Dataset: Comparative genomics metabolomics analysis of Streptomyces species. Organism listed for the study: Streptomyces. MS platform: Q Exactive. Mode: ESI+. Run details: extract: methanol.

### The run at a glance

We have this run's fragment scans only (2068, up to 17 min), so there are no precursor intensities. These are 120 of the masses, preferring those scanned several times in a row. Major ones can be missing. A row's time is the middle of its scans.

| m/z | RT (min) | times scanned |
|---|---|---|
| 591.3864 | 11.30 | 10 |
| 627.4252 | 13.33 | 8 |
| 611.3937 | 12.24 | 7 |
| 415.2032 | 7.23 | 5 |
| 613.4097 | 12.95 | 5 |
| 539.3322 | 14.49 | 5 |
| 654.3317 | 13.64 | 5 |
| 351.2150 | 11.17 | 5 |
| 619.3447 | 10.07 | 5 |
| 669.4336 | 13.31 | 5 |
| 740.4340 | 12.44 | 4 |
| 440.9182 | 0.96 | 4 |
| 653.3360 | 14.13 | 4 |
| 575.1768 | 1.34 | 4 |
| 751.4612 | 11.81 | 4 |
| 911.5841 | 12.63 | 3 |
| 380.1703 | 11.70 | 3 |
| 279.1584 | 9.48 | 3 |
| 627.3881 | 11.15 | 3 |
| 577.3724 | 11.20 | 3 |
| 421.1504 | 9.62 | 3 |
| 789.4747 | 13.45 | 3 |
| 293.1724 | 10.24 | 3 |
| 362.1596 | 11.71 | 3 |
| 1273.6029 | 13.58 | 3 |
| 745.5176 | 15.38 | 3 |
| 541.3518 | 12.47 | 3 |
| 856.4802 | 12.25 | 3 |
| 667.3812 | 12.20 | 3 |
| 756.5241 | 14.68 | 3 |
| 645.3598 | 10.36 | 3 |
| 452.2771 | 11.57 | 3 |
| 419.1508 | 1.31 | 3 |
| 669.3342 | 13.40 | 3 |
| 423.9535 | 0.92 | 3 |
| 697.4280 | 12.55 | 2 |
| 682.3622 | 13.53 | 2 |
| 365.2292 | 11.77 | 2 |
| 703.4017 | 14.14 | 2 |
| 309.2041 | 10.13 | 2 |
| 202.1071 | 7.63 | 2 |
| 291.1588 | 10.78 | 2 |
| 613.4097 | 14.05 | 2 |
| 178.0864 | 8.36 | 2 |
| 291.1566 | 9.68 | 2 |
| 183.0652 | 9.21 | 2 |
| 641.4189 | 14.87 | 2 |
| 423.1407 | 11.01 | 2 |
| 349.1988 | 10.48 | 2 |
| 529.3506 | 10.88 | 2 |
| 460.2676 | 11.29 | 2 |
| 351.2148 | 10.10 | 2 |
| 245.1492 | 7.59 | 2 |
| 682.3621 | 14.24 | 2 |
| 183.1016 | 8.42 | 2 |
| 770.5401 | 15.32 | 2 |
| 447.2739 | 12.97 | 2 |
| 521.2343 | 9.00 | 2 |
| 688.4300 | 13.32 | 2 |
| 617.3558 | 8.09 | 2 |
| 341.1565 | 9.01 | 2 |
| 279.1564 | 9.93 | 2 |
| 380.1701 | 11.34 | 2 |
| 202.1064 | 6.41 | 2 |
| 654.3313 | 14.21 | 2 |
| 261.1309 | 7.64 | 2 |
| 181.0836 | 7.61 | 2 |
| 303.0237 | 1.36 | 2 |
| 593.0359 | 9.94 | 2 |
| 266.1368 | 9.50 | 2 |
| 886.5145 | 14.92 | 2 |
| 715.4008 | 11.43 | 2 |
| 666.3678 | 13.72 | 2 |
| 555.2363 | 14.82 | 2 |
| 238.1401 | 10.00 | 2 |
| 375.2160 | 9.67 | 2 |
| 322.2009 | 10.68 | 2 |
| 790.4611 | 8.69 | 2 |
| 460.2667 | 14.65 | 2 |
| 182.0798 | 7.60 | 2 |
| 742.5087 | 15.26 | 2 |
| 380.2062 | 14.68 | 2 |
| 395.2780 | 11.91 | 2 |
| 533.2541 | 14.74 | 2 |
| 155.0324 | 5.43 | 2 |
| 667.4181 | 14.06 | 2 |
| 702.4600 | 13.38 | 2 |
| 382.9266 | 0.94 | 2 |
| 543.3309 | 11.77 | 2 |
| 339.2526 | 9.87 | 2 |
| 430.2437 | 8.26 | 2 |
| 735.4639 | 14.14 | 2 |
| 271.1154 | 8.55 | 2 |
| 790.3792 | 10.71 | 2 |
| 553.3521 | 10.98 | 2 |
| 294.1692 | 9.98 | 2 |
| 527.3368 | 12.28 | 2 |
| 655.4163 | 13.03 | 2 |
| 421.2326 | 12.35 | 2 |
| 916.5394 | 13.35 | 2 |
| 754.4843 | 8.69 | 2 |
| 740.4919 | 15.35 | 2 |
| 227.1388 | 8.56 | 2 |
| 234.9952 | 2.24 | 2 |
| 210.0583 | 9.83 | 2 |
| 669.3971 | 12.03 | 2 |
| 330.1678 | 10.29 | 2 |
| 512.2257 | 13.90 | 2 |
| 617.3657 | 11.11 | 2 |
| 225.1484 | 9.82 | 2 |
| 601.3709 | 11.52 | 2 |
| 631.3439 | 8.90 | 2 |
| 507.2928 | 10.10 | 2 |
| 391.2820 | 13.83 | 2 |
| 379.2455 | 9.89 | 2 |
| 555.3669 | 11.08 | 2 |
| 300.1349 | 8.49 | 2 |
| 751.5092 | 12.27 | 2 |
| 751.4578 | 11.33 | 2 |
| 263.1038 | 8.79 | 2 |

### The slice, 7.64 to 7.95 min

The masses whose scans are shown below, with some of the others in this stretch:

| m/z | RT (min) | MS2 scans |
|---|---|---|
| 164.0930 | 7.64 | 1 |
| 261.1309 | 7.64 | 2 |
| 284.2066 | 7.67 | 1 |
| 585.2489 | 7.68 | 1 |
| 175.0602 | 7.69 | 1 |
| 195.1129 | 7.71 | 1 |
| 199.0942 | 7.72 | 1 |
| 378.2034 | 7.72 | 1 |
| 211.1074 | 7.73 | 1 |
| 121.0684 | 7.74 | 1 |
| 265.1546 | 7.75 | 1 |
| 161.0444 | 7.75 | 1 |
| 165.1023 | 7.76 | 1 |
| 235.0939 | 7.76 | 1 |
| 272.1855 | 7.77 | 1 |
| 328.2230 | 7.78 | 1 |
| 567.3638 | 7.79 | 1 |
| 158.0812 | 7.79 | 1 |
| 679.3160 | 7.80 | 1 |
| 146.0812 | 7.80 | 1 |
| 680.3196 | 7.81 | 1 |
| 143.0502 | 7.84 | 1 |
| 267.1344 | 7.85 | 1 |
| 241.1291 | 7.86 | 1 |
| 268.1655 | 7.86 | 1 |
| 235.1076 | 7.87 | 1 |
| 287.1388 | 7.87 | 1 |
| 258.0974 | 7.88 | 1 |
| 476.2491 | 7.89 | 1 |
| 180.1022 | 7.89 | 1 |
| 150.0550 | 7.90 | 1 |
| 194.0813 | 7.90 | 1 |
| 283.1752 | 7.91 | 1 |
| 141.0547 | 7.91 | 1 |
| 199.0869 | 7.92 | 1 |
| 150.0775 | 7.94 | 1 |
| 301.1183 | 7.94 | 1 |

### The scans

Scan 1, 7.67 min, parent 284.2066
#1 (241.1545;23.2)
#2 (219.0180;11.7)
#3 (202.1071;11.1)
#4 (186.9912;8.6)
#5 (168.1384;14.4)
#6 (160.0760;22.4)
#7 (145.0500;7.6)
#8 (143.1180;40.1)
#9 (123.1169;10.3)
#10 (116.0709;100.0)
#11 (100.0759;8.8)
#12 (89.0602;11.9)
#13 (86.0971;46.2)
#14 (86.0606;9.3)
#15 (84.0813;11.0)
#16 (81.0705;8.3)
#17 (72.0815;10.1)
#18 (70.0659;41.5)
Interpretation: Composition C12H30NO6+; not identified further. This scan alone may not settle the call.
Peak assignments: 168.1384 = C10H18NO+ | 145.0500 = C6H9O4+ | 123.1169 = C9H15+ | 89.0602 = C4H9O2+ | 81.0705 = C6H9+

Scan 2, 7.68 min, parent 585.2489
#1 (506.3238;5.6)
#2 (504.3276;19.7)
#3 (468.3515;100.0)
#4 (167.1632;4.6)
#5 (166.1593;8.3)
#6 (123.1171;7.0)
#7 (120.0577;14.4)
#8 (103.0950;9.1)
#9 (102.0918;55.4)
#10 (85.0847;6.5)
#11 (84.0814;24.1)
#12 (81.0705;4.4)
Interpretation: Low-mass fragments fit 166.1593 C11H20N+, 123.1171 C9H15+, 102.0918 C5H12NO+, 84.0814 C5H10N+.

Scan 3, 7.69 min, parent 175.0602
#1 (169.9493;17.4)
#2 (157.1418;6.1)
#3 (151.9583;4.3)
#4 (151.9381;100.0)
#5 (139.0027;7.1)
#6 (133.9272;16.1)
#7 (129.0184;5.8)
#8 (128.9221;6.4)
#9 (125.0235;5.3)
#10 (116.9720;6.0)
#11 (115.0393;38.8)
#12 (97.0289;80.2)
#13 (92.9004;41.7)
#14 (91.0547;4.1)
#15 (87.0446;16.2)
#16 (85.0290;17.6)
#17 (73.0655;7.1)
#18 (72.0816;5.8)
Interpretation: Ion C7H11O5+, likely [M+H]+ of C7H10O5; structure open.

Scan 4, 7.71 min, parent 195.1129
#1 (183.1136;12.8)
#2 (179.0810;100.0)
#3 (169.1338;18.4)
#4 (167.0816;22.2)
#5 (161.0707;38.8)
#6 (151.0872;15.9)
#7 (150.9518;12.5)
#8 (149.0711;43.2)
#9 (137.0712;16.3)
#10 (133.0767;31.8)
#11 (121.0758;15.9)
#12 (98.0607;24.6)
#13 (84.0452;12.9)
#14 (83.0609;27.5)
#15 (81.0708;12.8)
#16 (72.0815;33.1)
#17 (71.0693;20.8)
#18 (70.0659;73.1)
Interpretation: Tentative composition C10H15N2O2+.
Peak assignments: 179.0810 = C9H11N2O2+ (CH4 lost) | 167.0816 = C8H11N2O2+ (C2H4 lost) | 161.0707 = C9H9N2O+ | 151.0872 = C8H11N2O+ (C2H4O lost) | 149.0711 = C8H9N2O+ (C2H6O lost) | 137.0712 = C7H9N2O+ (C3H6O lost) | 133.0767 = C8H9N2+ (C2H6O2 lost) | 121.0758 = C7H9N2+ (C3H6O2 lost) | 98.0607 = C5H8NO+ (C5H7NO lost) | 84.0452 = C4H6NO+ (C6H9NO lost) | 83.0609 = C4H7N2+ (C6H8O2 lost) | 81.0708 = C6H9+ (C4H6N2O2 lost) | 72.0815 = C4H10N+ (C6H5NO2 lost) | 70.0659 = C4H8N+ (C6H7NO2 lost)

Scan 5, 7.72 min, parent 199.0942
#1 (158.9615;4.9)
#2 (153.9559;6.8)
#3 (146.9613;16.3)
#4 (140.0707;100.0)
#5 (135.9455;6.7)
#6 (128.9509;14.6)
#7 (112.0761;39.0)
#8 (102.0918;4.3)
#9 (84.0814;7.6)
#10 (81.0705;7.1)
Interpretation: Low-mass fragments fit 140.0707 C7H10NO2+.

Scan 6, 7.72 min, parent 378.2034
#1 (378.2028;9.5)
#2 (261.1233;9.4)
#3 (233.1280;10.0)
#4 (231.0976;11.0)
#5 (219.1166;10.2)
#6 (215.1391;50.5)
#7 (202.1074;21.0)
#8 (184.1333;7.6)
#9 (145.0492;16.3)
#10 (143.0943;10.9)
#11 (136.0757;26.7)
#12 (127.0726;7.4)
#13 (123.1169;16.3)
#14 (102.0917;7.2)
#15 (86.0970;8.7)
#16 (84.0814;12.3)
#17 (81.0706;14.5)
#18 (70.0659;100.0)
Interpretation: Tentatively Tyr-Pro-Val, CC(C)C(NC(=O)C1CCCN1C(=O)C(N)Cc1ccc(O)cc1)C(=O)O or a related isomer (C19H27N3O5, [M+H]+).
Peak assignments: 378.2028 = precursor | 261.1233 = C14H17N2O3+ (C5H11NO2 lost) | 231.0976 = C9H15N2O5+ (C10H13N lost) | 219.1166 = C17H15+ | 215.1391 = C10H19N2O3+ (C9H9NO2 lost) | 202.1074 = C9H16NO4+ (C10H12N2O lost) | 184.1333 = C10H18NO2+ (C9H10N2O3 lost) | 145.0492 = C6H9O4+ | 136.0757 = C8H10NO+ | 123.1169 = C9H15+ | 102.0917 = C5H12NO+ | 86.0970 = C5H12N+ | 84.0814 = C5H10N+ | 81.0706 = C6H9+ | 70.0659 = C4H8N+

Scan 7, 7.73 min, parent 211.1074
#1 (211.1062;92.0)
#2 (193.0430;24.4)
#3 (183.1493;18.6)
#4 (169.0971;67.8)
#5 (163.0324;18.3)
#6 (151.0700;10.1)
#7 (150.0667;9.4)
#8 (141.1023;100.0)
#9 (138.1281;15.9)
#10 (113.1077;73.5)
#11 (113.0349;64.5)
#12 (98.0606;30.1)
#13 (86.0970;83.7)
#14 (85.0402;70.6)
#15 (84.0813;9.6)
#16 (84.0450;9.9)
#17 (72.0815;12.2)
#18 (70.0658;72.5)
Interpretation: Mass differences fit C2H2O to 169.0971. Low-mass fragments fit 141.1023 C7H13N2O+, 113.1077 C6H13N2+, 113.0349 C4H5N2O2+, 98.0606 C5H8NO+, 86.0970 C5H12N+, 85.0402 C3H5N2O+, 84.0813 C5H10N+, 84.0450 C4H6NO+. Ranked ion formulas (unconfirmed): C10H15N2O3+, score 0.17.

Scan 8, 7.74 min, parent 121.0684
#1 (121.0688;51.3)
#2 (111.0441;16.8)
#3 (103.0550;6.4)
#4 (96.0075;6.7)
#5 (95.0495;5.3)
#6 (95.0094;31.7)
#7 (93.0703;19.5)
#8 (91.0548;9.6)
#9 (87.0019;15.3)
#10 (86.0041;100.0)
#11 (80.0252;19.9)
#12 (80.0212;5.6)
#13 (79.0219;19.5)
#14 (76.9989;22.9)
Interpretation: Mass differences fit C3H6 to 79.0219.

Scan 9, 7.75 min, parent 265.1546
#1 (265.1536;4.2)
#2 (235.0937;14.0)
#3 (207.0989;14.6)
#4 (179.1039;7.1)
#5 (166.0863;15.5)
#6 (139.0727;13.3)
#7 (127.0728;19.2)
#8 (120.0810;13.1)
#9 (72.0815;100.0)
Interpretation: Ion C14H21N2O3+, likely [M+H]+ of C14H20N2O3; structure open. Likely class: Carboxylic acids and derivatives. This scan alone may not settle the call.
Peak assignments: 265.1536 = precursor | 166.0863 = C9H12NO2+ (C5H9NO lost) | 120.0810 = C8H10N+ (C6H11NO3 lost) | 72.0815 = C4H10N+ (C10H11NO3 lost)

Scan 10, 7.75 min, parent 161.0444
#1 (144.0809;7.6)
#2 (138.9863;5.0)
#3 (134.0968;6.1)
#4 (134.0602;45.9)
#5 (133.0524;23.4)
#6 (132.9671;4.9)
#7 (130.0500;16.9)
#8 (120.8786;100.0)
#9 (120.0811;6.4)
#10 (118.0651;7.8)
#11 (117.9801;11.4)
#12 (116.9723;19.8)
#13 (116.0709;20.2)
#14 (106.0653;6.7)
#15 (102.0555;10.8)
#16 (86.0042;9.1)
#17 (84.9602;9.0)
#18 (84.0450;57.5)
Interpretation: Tentative composition C6H9O5+. This ion alone may not settle the call. Some main peaks are unassigned, so the spectrum may be mixed.

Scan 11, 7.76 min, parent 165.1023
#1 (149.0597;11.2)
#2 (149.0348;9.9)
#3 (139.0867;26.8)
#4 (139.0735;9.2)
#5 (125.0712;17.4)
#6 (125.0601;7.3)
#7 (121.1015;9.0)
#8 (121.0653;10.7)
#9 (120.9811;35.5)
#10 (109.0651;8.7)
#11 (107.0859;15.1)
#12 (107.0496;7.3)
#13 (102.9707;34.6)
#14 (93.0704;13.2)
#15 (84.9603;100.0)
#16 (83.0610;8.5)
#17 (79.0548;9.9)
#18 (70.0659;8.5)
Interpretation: Tentative composition C9H13N2O+. This scan alone may not settle the call. Some main peaks are unassigned, so the spectrum may be mixed.

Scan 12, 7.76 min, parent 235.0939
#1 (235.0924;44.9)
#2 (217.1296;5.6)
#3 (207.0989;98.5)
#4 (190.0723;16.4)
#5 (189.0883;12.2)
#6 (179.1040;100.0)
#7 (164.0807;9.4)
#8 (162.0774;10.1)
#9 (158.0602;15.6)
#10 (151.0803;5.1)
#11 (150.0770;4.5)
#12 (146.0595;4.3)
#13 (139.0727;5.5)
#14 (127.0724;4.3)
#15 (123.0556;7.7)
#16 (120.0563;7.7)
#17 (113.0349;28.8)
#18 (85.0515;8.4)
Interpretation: Tentative composition C11H16NaO4+. This ion alone may not settle the call.
Peak assignments: 235.0924 = precursor | 207.0989 = C10H16NaO3+ (CO lost) | 189.0883 = C10H14NaO2+ (CH2O2 lost) | 179.1040 = C9H16NaO2+ (C2O2 lost) | 139.0727 = C6H12NaO2+ (C5H4O2 lost) | 127.0724 = C5H12NaO2+ (C6H4O2 lost)

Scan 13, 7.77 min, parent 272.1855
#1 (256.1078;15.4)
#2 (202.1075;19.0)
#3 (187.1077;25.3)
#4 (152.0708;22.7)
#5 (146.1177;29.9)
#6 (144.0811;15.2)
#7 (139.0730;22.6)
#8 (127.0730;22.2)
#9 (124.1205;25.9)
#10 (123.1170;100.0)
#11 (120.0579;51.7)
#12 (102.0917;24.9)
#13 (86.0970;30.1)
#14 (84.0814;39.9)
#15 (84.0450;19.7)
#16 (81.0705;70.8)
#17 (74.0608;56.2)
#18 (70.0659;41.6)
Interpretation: Ion C14H26NO4+, likely [M+H]+ of C14H25NO4; structure open.
Peak assignments: 202.1075 = C9H16NO4+ (C5H10 lost) | 146.1177 = C7H16NO2+ (C7H10O2 lost) | 144.0811 = C10H10N+ | 123.1170 = C9H15+ (C5H11NO4 lost) | 120.0579 = C8H8O+• | 102.0917 = C5H12NO+ (C9H14O3 lost) | 86.0970 = C5H12N+ (C9H14O4 lost) | 84.0814 = C5H10N+ (C9H16O4 lost) | 84.0450 = C4H6NO+ (C10H20O3 lost) | 81.0705 = C6H9+ (C8H17NO4 lost) | 74.0608 = C3H8NO+ (C11H18O3 lost) | 70.0659 = C4H8N+

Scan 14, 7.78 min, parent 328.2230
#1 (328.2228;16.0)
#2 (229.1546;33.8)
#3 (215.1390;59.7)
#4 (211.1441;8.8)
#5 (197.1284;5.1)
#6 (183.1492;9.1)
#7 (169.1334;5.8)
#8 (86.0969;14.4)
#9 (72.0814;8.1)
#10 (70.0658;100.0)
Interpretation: Ion C16H30N3O4+, likely [M+H]+ of C16H29N3O4; structure open.
Peak assignments: 328.2228 = precursor | 229.1546 = C11H21N2O3+ (C5H9NO lost) | 215.1390 = C10H19N2O3+ (C6H11NO lost) | 211.1441 = C11H19N2O2+ (C5H11NO2 lost) | 197.1284 = C10H17N2O2+ (C6H13NO2 lost) | 183.1492 = C10H19N2O+ (C6H11NO3 lost) | 169.1334 = C9H17N2O+ (C7H13NO3 lost) | 86.0969 = C5H12N+ | 72.0814 = C4H10N+ | 70.0658 = C4H8N+
Chance of each structure for C16H29N3O4 [M+H]+: Ile-Pro-Val, CCC(C)C(N)C(=O)N1CCCC1C(=O)NC(C(=O)O)C(C)C: 0.28 | Leu-Pro-Val, CC(C)CC(N)C(=O)N1CCCC1C(=O)NC(C(=O)O)C(C)C: 0.10 | CCC(C)C(NC(=O)C1CCCN1C(=O)C(N)C(C)C)C(=O)O: 0.03 | not listed: 0.59

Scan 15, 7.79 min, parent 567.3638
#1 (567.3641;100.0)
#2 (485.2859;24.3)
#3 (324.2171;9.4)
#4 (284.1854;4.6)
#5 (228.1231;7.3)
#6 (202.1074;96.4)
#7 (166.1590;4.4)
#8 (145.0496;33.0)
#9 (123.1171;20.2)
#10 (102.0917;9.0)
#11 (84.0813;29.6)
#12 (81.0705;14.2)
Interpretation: Ion C30H51N2O8+, likely [M+H]+ of C30H50N2O8; structure open.
Peak assignments: 567.3641 = precursor | 485.2859 = C24H41N2O8+ (C6H10 lost) | 324.2171 = C18H30NO4+ | 228.1231 = C11H18NO4+ | 202.1074 = C9H16NO4+ | 166.1590 = C11H20N+ | 145.0496 = C6H9O4+ | 123.1171 = C9H15+ | 102.0917 = C5H12NO+ | 84.0813 = C5H10N+ | 81.0705 = C6H9+

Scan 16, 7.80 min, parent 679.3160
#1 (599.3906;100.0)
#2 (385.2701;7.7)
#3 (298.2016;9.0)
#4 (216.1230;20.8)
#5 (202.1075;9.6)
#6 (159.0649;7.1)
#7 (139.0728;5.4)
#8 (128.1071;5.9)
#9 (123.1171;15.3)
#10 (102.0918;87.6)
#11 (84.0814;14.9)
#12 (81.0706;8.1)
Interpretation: Low-mass fragments fit 128.1071 C7H14NO+, 123.1171 C9H15+, 102.0918 C5H12NO+, 84.0814 C5H10N+, 81.0706 C6H9+.

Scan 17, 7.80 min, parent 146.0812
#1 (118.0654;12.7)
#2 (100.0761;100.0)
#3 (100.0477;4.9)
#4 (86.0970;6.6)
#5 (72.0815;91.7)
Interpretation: Ion C6H12NO3+, likely [M+H]+ of C6H11NO3; structure open.
Peak assignments: 100.0761 = C5H10NO+ (CH2O2 lost) | 72.0815 = C4H10N+ (C2H2O3 lost)

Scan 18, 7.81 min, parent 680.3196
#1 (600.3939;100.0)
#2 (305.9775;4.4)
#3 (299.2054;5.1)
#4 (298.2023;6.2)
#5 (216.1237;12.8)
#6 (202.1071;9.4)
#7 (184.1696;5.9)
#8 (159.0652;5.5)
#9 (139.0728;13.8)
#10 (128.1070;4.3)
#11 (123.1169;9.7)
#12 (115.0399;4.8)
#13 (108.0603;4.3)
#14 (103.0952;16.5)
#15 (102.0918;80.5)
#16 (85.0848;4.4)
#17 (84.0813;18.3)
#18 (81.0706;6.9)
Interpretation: Low-mass fragments fit 123.1169 C9H15+, 102.0918 C5H12NO+, 84.0813 C5H10N+, 81.0706 C6H9+.

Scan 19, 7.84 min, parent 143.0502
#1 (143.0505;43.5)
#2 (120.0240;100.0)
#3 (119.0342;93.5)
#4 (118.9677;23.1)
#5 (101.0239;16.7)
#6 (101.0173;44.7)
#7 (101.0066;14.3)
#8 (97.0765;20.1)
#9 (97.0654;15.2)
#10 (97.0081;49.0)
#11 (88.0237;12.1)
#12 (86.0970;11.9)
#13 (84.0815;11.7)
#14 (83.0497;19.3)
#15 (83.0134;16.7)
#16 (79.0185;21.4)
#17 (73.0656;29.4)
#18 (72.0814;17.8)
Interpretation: Mass differences fit C2H6O to 97.0081. Low-mass fragments fit 97.0765 C5H9N2+.

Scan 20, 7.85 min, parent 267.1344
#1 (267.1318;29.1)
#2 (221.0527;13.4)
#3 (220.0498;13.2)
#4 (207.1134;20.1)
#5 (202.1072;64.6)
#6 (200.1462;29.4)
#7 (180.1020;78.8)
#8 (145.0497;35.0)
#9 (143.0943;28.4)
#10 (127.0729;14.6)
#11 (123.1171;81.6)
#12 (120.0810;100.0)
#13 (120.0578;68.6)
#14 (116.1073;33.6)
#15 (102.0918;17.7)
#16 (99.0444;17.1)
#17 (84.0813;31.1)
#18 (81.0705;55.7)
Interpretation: Tentatively H-Thr-Phe-OH, CC(O)C(N)C(=O)NC(Cc1ccccc1)C(=O)O or a related isomer (C13H18N2O4, [M+H]+). This scan alone may not settle the call.
Peak assignments: 267.1318 = precursor | 207.1134 = C11H15N2O2+ (C2H4O2 lost) | 202.1072 = C9H16NO4+ (C4H3N lost) | 180.1020 = C10H14NO2+ (C3H5NO2 lost) | 145.0497 = C6H9O4+ (C7H10N2 lost) | 123.1171 = C9H15+ (C4H4N2O4 lost) | 120.0810 = C8H10N+ (C5H9NO4 lost) | 120.0578 = C8H8O+• | 116.1073 = C6H14NO+ (C7H5NO3 lost) | 102.0918 = C5H12NO+ (C8H7NO3 lost) | 99.0444 = C5H7O2+ (C8H12N2O2 lost) | 84.0813 = C5H10N+ (C8H9NO4 lost) | 81.0705 = C6H9+ (C7H10N2O4 lost)

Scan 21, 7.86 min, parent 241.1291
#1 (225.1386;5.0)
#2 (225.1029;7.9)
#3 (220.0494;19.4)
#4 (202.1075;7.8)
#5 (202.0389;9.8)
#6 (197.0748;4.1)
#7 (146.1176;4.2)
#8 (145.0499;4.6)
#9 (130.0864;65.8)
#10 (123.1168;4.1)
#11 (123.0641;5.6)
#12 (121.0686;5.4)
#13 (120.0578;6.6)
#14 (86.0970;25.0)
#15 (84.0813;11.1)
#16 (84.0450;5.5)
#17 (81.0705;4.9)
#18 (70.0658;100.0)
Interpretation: Low-mass fragments fit 130.0864 C6H12NO2+, 86.0970 C5H12N+, 84.0813 C5H10N+, 84.0450 C4H6NO+.

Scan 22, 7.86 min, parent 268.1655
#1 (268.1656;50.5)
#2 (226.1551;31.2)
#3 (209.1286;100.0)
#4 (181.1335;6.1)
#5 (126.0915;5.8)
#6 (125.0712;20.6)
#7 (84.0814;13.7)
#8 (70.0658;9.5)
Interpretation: Ion C13H22N3O3+, likely [M+H]+ of C13H21N3O3; structure open.
Peak assignments: 268.1656 = precursor | 226.1551 = C11H20N3O2+ (C2H2O lost) | 209.1286 = C11H17N2O2+ (C2H5NO lost) | 181.1335 = C10H17N2O+ (C3H5NO2 lost) | 126.0915 = C7H12NO+ (C6H10N2O2 lost) | 125.0712 = C6H9N2O+ (C7H13NO2 lost) | 84.0814 = C5H10N+ (C8H12N2O3 lost) | 70.0658 = C4H8N+ (C9H14N2O3 lost)
Chance of each structure for C13H21N3O3 [M+H]+: CC(=O)NCCCCC1NC(=O)C2CCCN2C1=O (in silico): 0.21 | not listed: 0.79

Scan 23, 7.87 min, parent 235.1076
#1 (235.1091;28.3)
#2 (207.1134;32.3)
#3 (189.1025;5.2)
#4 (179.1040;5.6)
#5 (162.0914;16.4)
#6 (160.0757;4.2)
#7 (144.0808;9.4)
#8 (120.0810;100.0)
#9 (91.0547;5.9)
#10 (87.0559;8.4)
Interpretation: Tentatively CYCLO(-PHE-SER), O=C1NC(Cc2ccccc2)C(=O)NC1CO or a related isomer (C12H14N2O3, [M+H]+).
Peak assignments: 235.1091 = precursor | 207.1134 = C11H15N2O2+ (CO lost) | 189.1025 = C11H13N2O+ (CH2O2 lost) | 162.0914 = C10H12NO+ (C2H3NO2 lost) | 160.0757 = C10H10NO+ (C2H5NO2 lost) | 144.0808 = C10H10N+ (C2H5NO3 lost) | 120.0810 = C8H10N+ (C4H5NO3 lost) | 91.0547 = C7H7+ (C5H8N2O3 lost) | 87.0559 = C3H7N2O+ (C9H8O2 lost)

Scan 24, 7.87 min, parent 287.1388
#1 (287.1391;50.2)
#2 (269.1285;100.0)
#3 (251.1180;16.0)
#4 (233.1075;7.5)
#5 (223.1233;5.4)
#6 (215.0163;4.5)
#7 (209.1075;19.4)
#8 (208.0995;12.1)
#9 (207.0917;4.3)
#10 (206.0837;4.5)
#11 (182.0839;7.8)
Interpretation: Ion C16H19N2O3+, likely [M+H]+ of C16H18N2O3; structure open.
Peak assignments: 287.1391 = precursor | 269.1285 = C16H17N2O2+ (H2O lost) | 251.1180 = C16H15N2O+ (2 H2O lost) | 233.1075 = C16H13N2+ (3 H2O lost) | 223.1233 = C15H15N2+ (CH2O2 + H2O lost) | 209.1075 = C14H13N2+ (C2H6O3 lost) | 208.0995 = C14H12N2+• | 207.0917 = C14H11N2+
Chance of each structure for C16H18N2O3 [M+H]+: 5-(9H-pyrido[3,4-b]indol-1-yl)pentane-1,2,5-triol, OCC(O)CCC(O)c1nccc2c1[nH]c1ccccc12 (in silico): 0.07 | CC(C(O)CO)C(O)c1nccc2c1[nH]c1ccccc12 (in silico): 0.05 | OCC(O)C(O)CCc1nccc2c1[nH]c1ccccc12 (in silico): 0.03 | not listed: 0.85

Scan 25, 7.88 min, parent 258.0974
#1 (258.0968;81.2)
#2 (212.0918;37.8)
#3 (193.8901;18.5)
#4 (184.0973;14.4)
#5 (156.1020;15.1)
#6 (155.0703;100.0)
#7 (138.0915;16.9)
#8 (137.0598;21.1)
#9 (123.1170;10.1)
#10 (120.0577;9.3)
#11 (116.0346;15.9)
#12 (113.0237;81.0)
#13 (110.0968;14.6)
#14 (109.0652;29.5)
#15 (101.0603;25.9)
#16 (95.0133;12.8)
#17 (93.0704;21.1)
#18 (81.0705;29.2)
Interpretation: Tentative composition C11H16NO6+.
Peak assignments: 258.0968 = precursor | 212.0918 = C10H14NO4+ (CH2O2 lost) | 184.0973 = C9H14NO3+ (C2H2O3 lost) | 156.1020 = C8H14NO2+ (C3H2O4 lost) | 155.0703 = C8H11O3+ (C3H5NO3 lost) | 138.0915 = C8H12NO+ (C3H4O5 lost) | 137.0598 = C8H9O2+ (C3H7NO4 lost) | 123.1170 = C9H15+ (C2HNO6 lost) | 116.0346 = C4H6NO3+ (C7H10O3 lost) | 113.0237 = C5H5O3+ (C6H11NO3 lost) | 110.0968 = C7H12N+ (C4H4O6 lost) | 109.0652 = C7H9O+ (C4H7NO5 lost) | 101.0603 = C5H9O2+ (C6H7NO4 lost) | 95.0133 = C5H3O2+ (C6H13NO4 lost) | 93.0704 = C7H9+ (C4H7NO6 lost) | 81.0705 = C6H9+ (C5H7NO6 lost)

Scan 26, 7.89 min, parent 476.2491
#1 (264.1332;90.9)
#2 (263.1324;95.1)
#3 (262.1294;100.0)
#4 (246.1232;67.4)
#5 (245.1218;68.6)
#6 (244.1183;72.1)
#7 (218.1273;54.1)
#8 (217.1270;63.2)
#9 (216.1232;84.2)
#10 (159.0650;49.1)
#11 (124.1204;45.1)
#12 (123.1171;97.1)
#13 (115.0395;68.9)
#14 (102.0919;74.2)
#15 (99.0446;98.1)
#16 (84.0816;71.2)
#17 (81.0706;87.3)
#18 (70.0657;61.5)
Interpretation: Low-mass fragments fit 123.1171 C9H15+, 115.0395 C5H7O3+, 102.0919 C5H12NO+, 99.0446 C5H7O2+, 70.0657 C4H8N+.

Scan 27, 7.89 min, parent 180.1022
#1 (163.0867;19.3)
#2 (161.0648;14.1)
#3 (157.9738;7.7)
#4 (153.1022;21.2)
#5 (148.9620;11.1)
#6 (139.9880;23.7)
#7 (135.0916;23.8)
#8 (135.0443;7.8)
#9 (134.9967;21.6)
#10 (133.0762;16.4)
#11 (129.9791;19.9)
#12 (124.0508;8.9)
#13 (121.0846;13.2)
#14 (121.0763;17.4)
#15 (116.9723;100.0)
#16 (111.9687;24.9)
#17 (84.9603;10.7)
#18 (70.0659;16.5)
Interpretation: Tentative composition C10H14NO2+. Some main peaks are unassigned, so the spectrum may be mixed.

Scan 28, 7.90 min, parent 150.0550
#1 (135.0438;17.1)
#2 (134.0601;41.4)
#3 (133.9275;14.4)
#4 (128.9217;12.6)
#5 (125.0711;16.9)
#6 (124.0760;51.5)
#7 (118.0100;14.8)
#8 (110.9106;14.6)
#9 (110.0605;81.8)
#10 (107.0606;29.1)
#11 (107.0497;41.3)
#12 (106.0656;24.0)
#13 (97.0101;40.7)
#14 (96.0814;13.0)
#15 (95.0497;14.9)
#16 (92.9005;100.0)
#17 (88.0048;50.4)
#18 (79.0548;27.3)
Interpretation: Composition C8H8NO2+; not identified further. Some main peaks are unassigned, so the spectrum may be mixed.

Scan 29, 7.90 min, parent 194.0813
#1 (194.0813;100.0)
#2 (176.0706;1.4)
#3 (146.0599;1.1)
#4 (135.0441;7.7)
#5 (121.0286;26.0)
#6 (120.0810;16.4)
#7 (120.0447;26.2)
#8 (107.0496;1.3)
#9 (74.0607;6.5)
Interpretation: Composition C10H12NO3+; not identified further.
Peak assignments: 194.0813 = precursor | 176.0706 = C10H10NO2+ (H2O lost) | 146.0599 = C9H8NO+ (CH4O2 lost) | 135.0441 = C8H7O2+ (C2H5NO lost) | 121.0286 = C7H5O2+ (C3H7NO lost) | 120.0810 = C8H10N+ (C2H2O3 lost) | 120.0447 = C7H6NO+ (C3H6O2 lost) | 107.0496 = C7H7O+ (C3H5NO2 lost) | 74.0607 = C3H8NO+ (C7H4O2 lost)

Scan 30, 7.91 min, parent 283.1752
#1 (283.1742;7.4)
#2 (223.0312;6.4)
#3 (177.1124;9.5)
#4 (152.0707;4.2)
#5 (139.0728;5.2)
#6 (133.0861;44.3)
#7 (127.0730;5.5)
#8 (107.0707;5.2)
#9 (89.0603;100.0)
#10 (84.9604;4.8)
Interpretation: Level 3: C12H26O7 | [M+H]+ | Hexaethylene glycol or isomer | OCCOCCOCCOCCOCCOCCO.
Peak assignments: 283.1742 = precursor | 177.1124 = C8H17O4+ (C4H10O3 lost) | 133.0861 = C6H13O3+ (C6H14O4 lost) | 89.0603 = C4H9O2+ (C8H18O5 lost)

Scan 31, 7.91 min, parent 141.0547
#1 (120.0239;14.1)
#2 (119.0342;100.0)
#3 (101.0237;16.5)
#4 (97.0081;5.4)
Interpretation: Tentative composition C7H9O3+. This scan alone may not settle the call. Some main peaks are unassigned, so the spectrum may be mixed.

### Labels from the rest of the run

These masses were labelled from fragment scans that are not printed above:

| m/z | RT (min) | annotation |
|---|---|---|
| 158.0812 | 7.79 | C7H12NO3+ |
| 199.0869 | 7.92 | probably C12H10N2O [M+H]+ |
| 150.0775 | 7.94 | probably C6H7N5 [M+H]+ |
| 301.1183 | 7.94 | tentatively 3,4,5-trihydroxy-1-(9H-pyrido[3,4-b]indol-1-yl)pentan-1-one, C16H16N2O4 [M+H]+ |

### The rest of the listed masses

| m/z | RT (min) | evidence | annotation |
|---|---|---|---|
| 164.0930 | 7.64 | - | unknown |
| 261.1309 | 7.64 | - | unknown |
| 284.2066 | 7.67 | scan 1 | probably C12H30NO6+ |
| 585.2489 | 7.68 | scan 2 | unknown |
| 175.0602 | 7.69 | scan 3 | probably C7H10O5 [M+H]+ |
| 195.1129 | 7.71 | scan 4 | tentatively C10H15N2O2+ |
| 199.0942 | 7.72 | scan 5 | unknown |
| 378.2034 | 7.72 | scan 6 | tentatively Tyr-Pro-Val or an isomer, C19H27N3O5 [M+H]+ |
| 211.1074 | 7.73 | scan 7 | unknown |
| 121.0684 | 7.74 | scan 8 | unknown |
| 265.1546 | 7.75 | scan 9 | probably C14H20N2O3 [M+H]+ |
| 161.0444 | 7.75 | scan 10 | tentatively C6H9O5+ (the spectrum may be mixed) |
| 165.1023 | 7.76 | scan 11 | tentatively C9H13N2O+ (the spectrum may be mixed) |
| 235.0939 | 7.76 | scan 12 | tentatively C11H16NaO4+ |
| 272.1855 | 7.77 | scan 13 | probably C14H25NO4 [M+H]+ |
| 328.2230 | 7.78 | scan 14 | probably C16H29N3O4 [M+H]+ |
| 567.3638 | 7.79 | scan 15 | probably C30H50N2O8 [M+H]+ |
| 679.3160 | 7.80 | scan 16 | unknown |
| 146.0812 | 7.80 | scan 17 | probably C6H11NO3 [M+H]+ |
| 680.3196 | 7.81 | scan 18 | unknown |
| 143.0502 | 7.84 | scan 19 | unknown |
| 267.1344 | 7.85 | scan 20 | tentatively H-Thr-Phe-OH or an isomer, C13H18N2O4 [M+H]+ |
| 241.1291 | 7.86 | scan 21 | unknown |
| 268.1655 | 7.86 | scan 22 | probably C13H21N3O3 [M+H]+ |
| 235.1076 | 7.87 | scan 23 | tentatively CYCLO(-PHE-SER) or an isomer, C12H14N2O3 [M+H]+ |
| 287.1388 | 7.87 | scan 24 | probably C16H18N2O3 [M+H]+ |
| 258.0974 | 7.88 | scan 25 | tentatively C11H16NO6+ |
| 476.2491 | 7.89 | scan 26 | unknown |
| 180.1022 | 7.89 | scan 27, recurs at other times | tentatively C10H14NO2+ (the spectrum may be mixed) (perhaps background, or a peak's tail) |
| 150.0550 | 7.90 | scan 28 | probably C8H8NO2+ (the spectrum may be mixed) |
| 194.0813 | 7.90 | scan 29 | C10H12NO3+ |
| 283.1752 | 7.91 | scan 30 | tentatively Hexaethylene glycol or an isomer, C12H26O7 [M+H]+, usually a lab contaminant |
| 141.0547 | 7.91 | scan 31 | tentatively C7H9O3+ (the spectrum may be mixed) |